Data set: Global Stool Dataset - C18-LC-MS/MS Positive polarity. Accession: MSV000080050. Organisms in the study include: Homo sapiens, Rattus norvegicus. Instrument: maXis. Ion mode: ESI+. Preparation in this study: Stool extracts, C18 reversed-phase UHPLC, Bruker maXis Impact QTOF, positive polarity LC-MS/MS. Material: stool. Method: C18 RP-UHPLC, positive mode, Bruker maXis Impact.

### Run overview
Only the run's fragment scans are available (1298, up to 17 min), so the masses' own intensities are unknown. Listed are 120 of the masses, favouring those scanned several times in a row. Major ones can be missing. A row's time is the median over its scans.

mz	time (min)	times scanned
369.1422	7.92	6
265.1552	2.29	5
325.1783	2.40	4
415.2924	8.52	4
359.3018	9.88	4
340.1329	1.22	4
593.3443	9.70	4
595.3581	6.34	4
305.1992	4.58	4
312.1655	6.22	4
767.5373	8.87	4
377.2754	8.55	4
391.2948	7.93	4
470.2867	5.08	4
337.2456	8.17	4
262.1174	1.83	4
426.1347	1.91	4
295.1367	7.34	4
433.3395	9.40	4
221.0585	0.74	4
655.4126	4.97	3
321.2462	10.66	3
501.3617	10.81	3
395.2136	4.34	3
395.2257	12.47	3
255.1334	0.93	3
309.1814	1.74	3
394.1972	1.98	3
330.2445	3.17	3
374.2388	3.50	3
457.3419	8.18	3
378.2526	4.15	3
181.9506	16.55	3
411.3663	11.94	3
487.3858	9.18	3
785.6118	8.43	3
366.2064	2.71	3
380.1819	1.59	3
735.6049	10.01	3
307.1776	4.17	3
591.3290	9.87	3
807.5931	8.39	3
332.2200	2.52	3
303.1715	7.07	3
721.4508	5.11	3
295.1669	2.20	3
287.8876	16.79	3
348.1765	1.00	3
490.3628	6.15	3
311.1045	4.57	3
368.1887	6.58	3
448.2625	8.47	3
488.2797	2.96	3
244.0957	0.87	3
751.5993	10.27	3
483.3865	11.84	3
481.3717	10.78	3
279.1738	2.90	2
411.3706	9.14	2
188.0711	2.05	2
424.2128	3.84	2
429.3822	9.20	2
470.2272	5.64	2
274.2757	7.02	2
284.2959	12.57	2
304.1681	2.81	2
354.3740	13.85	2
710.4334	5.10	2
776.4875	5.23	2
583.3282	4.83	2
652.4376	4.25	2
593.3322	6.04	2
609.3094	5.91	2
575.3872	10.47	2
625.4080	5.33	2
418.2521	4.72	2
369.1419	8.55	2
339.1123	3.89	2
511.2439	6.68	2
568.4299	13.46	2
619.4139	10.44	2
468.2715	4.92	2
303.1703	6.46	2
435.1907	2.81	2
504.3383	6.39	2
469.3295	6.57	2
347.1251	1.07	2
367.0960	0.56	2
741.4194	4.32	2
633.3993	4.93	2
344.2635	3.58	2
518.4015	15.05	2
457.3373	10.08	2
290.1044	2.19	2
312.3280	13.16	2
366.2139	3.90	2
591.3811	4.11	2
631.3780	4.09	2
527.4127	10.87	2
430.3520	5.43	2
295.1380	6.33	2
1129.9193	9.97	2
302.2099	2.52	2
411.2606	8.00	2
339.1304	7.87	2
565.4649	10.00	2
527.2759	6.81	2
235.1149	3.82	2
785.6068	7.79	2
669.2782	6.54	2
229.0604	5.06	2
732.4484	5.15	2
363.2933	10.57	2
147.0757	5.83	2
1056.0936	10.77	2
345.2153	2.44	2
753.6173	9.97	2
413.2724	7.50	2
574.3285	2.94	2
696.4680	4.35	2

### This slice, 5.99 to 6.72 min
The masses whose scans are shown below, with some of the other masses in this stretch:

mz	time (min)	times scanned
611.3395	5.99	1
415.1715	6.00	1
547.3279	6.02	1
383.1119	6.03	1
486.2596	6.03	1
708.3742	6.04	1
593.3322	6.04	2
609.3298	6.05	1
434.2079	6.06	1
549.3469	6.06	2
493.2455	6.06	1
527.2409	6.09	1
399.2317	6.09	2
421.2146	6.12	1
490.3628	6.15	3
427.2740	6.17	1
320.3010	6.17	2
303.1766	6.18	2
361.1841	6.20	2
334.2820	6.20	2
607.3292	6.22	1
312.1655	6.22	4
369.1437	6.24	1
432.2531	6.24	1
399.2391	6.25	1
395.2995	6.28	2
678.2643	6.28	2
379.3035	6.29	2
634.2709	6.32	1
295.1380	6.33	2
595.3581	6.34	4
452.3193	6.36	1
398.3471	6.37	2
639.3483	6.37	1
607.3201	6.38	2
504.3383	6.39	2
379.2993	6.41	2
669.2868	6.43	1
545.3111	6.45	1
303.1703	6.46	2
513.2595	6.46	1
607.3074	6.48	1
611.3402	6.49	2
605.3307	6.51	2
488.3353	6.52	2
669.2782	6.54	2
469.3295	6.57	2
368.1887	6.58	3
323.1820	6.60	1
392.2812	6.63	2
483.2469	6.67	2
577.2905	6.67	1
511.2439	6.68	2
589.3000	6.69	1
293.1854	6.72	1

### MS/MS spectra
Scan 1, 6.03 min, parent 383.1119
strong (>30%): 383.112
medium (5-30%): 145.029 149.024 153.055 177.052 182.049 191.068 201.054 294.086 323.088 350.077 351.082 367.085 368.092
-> Ion formula probably C21H19O7+.

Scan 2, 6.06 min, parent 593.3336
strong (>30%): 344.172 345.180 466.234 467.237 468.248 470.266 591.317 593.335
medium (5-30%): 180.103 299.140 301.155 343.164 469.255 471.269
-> C33H45N4O6+; most likely C33H44N4O6 as [M+H]+. No structure assigned. Confidence 0.91. Likely class: Tetrapyrroles and derivatives. This scan alone may not settle the call.
Peak formulas, by exact mass:
180.103 C10H14NO2+
299.140 C17H19N2O3+
301.155 C17H21N2O3+
343.164 C19H23N2O4+
345.180 C19H25N2O4+
593.335 C33H45N4O6+ precursor

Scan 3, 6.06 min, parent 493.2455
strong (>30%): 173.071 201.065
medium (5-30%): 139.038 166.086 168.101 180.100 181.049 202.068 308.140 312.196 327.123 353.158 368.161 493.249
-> No confident formula. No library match.

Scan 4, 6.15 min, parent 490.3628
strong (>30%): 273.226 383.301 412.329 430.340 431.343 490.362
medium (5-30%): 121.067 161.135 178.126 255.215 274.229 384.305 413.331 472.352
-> Precursor loses H2O to 472.352, C2H4O2 to 430.340. No confident formula. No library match.

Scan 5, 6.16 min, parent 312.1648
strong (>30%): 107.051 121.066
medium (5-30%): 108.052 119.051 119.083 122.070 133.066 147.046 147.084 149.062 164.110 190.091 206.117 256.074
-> No confident formula. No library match.

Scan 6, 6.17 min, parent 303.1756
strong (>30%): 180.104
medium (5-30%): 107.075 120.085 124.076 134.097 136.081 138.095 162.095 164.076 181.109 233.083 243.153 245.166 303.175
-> Precursor loses C2H4O2 to 243.153. No confident formula. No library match.

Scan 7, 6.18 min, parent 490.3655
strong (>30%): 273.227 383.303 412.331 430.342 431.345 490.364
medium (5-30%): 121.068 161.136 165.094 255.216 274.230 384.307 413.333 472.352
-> Precursor loses H2O to 472.352, C2H4O2 to 430.342. No confident formula. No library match.

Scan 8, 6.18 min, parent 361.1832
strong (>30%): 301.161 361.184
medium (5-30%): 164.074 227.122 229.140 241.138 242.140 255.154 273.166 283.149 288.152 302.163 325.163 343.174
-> Precursor loses H2O to 343.174, 2 H2O to 325.163, C2H4O2 to 301.161, C5H8O4 to 229.140. No confident formula. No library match.

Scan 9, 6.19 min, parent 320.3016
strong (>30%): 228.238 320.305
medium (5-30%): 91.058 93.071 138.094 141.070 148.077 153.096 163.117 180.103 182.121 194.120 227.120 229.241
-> Small ions: 93.071 C7H9+. No confident formula. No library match.

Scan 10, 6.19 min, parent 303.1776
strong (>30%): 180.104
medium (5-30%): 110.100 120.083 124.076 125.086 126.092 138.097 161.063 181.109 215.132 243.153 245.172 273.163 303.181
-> Small ions: 124.076 C7H10NO+. No confident formula. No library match.

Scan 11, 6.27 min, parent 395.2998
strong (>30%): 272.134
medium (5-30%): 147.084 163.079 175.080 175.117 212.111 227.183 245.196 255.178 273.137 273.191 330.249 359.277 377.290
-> Precursor loses H2O to 377.290, 2 H2O to 359.277. No confident formula. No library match.

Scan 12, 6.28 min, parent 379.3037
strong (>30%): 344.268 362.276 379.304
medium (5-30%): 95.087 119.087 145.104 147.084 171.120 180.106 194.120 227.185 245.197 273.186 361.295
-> Precursor loses NH3 to 362.276, H2O to 361.295, H2O + NH3 to 344.268. No confident formula. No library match.

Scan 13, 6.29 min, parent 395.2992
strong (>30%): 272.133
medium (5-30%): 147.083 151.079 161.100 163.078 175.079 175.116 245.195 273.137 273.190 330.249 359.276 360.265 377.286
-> Precursor loses H2O to 377.286, 2 H2O to 359.276. No confident formula. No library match.

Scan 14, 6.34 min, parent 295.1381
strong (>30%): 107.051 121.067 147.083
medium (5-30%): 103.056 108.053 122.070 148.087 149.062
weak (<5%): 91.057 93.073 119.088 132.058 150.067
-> Tentative formulas, best first: C16H23O3S+ 0.09. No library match.

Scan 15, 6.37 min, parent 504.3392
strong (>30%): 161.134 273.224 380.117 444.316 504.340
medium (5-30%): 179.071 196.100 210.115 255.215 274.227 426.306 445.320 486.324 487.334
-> Precursor loses C2H4O2 to 444.316. No confident formula. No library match.

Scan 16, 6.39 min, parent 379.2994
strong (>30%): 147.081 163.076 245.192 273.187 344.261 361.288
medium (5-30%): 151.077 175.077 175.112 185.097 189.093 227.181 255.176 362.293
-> Precursor loses H2O to 361.288, H2O + NH3 to 344.261. No confident formula. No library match.

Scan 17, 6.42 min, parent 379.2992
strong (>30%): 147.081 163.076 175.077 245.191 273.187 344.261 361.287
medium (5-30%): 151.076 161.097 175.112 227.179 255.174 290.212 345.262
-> C22H39N2O3+; most likely C22H38N2O3 as [M+H]+. No structure assigned.

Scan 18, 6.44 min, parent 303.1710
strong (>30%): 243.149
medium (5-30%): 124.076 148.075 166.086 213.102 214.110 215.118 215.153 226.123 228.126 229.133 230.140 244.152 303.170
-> [M+H]+ of C17H22N2O3; a weak lead is CCC1=C(C)C(=O)NC1=Cc1[nH]c(C)c(CCC(=O)O)c1C or something close to it. Confidence 0.52.
Possible structures for C17H22N2O3 [M+H]+ (probability):
0.20 CCC1=C(C)C(=O)NC1=Cc1[nH]c(C)c(CCC(=O)O)c1C
0.04 CCC1=C(CC)C(=Cc2[nH]cc(CCC(=O)O)c2C)NC1=O
0.03 CCC1=C(C)C(=O)NC1=Cc1cc(C)c(CCCC(=O)O)[nH]1
0.73 none of these
Peak formulas, by exact mass:
124.076 C7H10NO+
148.075 C9H10NO+
166.086 C9H12NO2+
213.102 C13H13N2O+ loss of C4H10O2
215.118 C13H15N2O+ loss of C4H8O2
215.153 C14H19N2+ loss of C3H4O3
226.123 C15H16NO+ loss of C2H7NO2
229.133 C14H17N2O+ loss of C3H6O2
243.149 C15H19N2O+ loss of C2H4O2
303.170 C17H23N2O3+ precursor

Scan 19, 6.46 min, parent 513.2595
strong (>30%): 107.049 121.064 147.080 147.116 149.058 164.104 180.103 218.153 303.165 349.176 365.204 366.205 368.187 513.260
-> Small ions: 147.116 C11H15+. No confident formula. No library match.

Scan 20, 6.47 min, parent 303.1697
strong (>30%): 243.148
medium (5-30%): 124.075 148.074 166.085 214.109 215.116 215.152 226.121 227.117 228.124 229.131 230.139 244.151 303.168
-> Ion formula C17H23N2O3+; adduct and structure open. Confidence 1.00. Likely class: Tetrapyrroles and derivatives.
Peak formulas, by exact mass:
124.075 C7H10NO+
148.074 C9H10NO+
166.085 C9H12NO2+
215.116 C13H15N2O+ loss of C4H8O2
215.152 C14H19N2+ loss of C3H4O3
226.121 C15H16NO+ loss of C2H7NO2
227.117 C14H15N2O+ loss of C3H8O2
243.148 C15H19N2O+ loss of C2H4O2
303.168 C17H23N2O3+ precursor

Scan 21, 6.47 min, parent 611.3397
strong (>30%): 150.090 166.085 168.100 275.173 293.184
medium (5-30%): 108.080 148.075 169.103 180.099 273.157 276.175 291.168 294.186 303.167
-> C33H47N4O7+; most likely C33H46N4O7 as [M+H]+. No structure assigned. Confidence 0.82.
Peak formulas, by exact mass:
108.080 C7H10N+
148.075 C9H10NO+
150.090 C9H12NO+
166.085 C9H12NO2+
291.168 C16H23N2O3+

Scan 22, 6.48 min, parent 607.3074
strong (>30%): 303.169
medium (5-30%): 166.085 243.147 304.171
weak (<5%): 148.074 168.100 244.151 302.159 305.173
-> Ion formula probably C33H43N4O7+. This scan alone may not settle the call. Confidence 0.79.
Peak formulas, by exact mass:
166.085 C9H12NO2+
243.147 C15H19N2O+
303.169 C17H23N2O3+

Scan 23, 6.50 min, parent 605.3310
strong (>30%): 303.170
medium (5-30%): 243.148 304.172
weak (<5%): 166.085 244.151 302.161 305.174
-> Elutes with scan 18, and the two masses fit one molecule, C17H22N2O3, as [M+H]+ there and [2M+H]+ here. So this ion is probably C34H45N4O6+.
Peak formulas, by exact mass:
243.148 C15H19N2O+
302.161 C14H24NO6+
303.170 C17H23N2O3+

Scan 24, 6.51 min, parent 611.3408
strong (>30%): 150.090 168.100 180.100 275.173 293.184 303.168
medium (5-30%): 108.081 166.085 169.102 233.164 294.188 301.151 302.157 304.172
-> C33H47N4O7+; most likely C33H46N4O7 as [M+H]+. No structure assigned. Confidence 0.82.
Peak formulas, by exact mass:
108.081 C7H10N+
150.090 C9H12NO+
166.085 C9H12NO2+
233.164 C14H21N2O+
275.173 C16H23N2O2+
293.184 C16H25N2O3+
301.151 C12H21N4O5+

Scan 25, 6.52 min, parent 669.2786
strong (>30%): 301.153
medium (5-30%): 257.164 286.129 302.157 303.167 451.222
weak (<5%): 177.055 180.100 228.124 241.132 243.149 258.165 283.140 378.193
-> Tentative formulas, best first: C36H40F3N2O7+ 0.36. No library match.

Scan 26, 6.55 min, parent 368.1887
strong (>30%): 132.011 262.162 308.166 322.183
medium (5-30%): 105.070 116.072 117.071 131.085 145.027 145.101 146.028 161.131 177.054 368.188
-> C19H30NO4S+; most likely C19H29NO4S as [M+H]+. No structure assigned. Confidence 0.88.
Peak formulas, by exact mass:
105.070 C8H9+
116.072 C5H10NO2+
117.071 C9H9+
131.085 C10H11+
132.011 C4H6NO2S+
145.027 C9H5O2+
145.101 C11H13+
146.028 C5H8NO2S+
161.131 C12H17+
177.054 C10H9O3+
262.162 C16H24NS+
308.166 C17H26NO2S+ loss of C2H4O2
322.183 C18H28NO2S+ loss of CH2O2
368.188 C19H30NO4S+ precursor

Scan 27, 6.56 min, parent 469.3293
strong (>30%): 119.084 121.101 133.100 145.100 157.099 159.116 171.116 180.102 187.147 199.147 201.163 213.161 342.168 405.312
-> Ion formula C30H45O4+; adduct and structure open. Confidence 0.99.
Peak formulas, by exact mass:
119.084 C9H11+
121.101 C9H13+
133.100 C10H13+
145.100 C11H13+
159.116 C12H15+
171.116 C13H15+
187.147 C14H19+
199.147 C15H19+
201.163 C15H21+
405.312 C29H41O+ loss of CH2O2 + H2O

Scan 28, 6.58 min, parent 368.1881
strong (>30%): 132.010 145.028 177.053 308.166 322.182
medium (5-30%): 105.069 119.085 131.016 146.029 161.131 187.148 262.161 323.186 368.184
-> C19H30NO4S+; most likely C19H29NO4S as [M+H]+. No structure assigned. Confidence 0.86.
Peak formulas, by exact mass:
105.069 C8H9+
119.085 C9H11+
131.016 C5H7O2S+
132.010 C4H6NO2S+
145.028 C9H5O2+
161.131 C12H17+
187.148 C14H19+
262.161 C16H24NS+
308.166 C17H26NO2S+ loss of C2H4O2
322.182 C18H28NO2S+ loss of CH2O2

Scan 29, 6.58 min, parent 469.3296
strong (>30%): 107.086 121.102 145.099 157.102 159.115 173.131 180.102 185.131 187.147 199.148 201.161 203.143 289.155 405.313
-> Ion formula C30H45O4+; adduct and structure open.

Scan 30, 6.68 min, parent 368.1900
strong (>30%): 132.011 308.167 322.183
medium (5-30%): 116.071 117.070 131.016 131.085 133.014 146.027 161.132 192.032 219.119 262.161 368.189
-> C19H30NO4S+; most likely C19H29NO4S as [M+H]+. No structure assigned. This scan alone may not settle the call. Confidence 0.83.
Peak formulas, by exact mass:
116.071 C5H10NO2+
117.070 C9H9+
131.016 C5H7O2S+
131.085 C10H11+
132.011 C4H6NO2S+
146.027 C5H8NO2S+
161.132 C12H17+
192.032 C6H10NO4S+
219.119 C14H19S+
262.161 C16H24NS+
308.167 C17H26NO2S+ loss of C2H4O2
322.183 C18H28NO2S+ loss of CH2O2
368.189 C19H30NO4S+ precursor

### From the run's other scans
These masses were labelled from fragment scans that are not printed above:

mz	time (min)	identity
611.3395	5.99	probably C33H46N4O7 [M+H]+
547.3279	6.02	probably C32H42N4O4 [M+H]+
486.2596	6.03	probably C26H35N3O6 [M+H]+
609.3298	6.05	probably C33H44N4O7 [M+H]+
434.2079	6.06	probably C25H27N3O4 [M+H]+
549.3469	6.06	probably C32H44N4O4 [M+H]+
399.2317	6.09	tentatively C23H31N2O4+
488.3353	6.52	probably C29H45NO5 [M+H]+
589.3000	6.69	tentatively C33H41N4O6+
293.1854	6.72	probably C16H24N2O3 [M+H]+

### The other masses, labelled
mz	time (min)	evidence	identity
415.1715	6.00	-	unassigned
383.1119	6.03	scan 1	tentatively C21H19O7+
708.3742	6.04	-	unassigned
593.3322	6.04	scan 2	probably C33H44N4O6 [M+H]+
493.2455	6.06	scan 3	unassigned
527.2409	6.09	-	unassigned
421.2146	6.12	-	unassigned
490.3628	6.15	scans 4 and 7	unassigned
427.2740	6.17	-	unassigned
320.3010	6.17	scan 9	unassigned
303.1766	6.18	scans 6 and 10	unassigned
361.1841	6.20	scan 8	unassigned
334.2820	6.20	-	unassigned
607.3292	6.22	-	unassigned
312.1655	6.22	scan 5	unassigned
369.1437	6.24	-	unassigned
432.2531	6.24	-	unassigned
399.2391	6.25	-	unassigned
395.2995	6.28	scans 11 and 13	unassigned
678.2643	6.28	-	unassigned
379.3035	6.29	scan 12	unassigned
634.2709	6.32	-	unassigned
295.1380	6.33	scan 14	unassigned
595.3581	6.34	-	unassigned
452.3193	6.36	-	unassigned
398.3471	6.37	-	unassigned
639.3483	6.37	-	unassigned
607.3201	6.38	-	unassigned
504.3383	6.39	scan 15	unassigned
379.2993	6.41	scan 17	probably C22H38N2O3 [M+H]+
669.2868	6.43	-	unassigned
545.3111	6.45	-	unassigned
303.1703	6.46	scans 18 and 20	tentatively CCC1=C(C)C(=O)NC1=Cc1[nH]c(C)c(CCC(=O)O)c1C or an isomer, C17H22N2O3 [M+H]+
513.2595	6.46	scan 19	unassigned
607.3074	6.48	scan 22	tentatively C33H43N4O7+
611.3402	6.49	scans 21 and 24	probably C33H46N4O7 [M+H]+
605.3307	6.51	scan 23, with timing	probably [2M+H]+ of the molecule that gives 303.1703 (tentatively CCC1=C(C)C(=O)NC1=Cc1[nH]c(C)c(CCC(=O)O)c1C or an isomer)
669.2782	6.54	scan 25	unassigned
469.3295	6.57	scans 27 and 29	C30H45O4+
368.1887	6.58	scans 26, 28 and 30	probably C19H29NO4S [M+H]+
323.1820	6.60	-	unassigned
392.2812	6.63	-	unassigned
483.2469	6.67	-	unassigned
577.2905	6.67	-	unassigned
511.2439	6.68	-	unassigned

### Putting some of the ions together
- At 6.46 min, 2 masses probably come from one molecule, tentatively CCC1=C(C)C(=O)NC1=Cc1[nH]c(C)c(CCC(=O)O)c1C or an isomer (C17H22N2O3): 303.1703 [M+H]+ and 605.3307 [2M+H]+.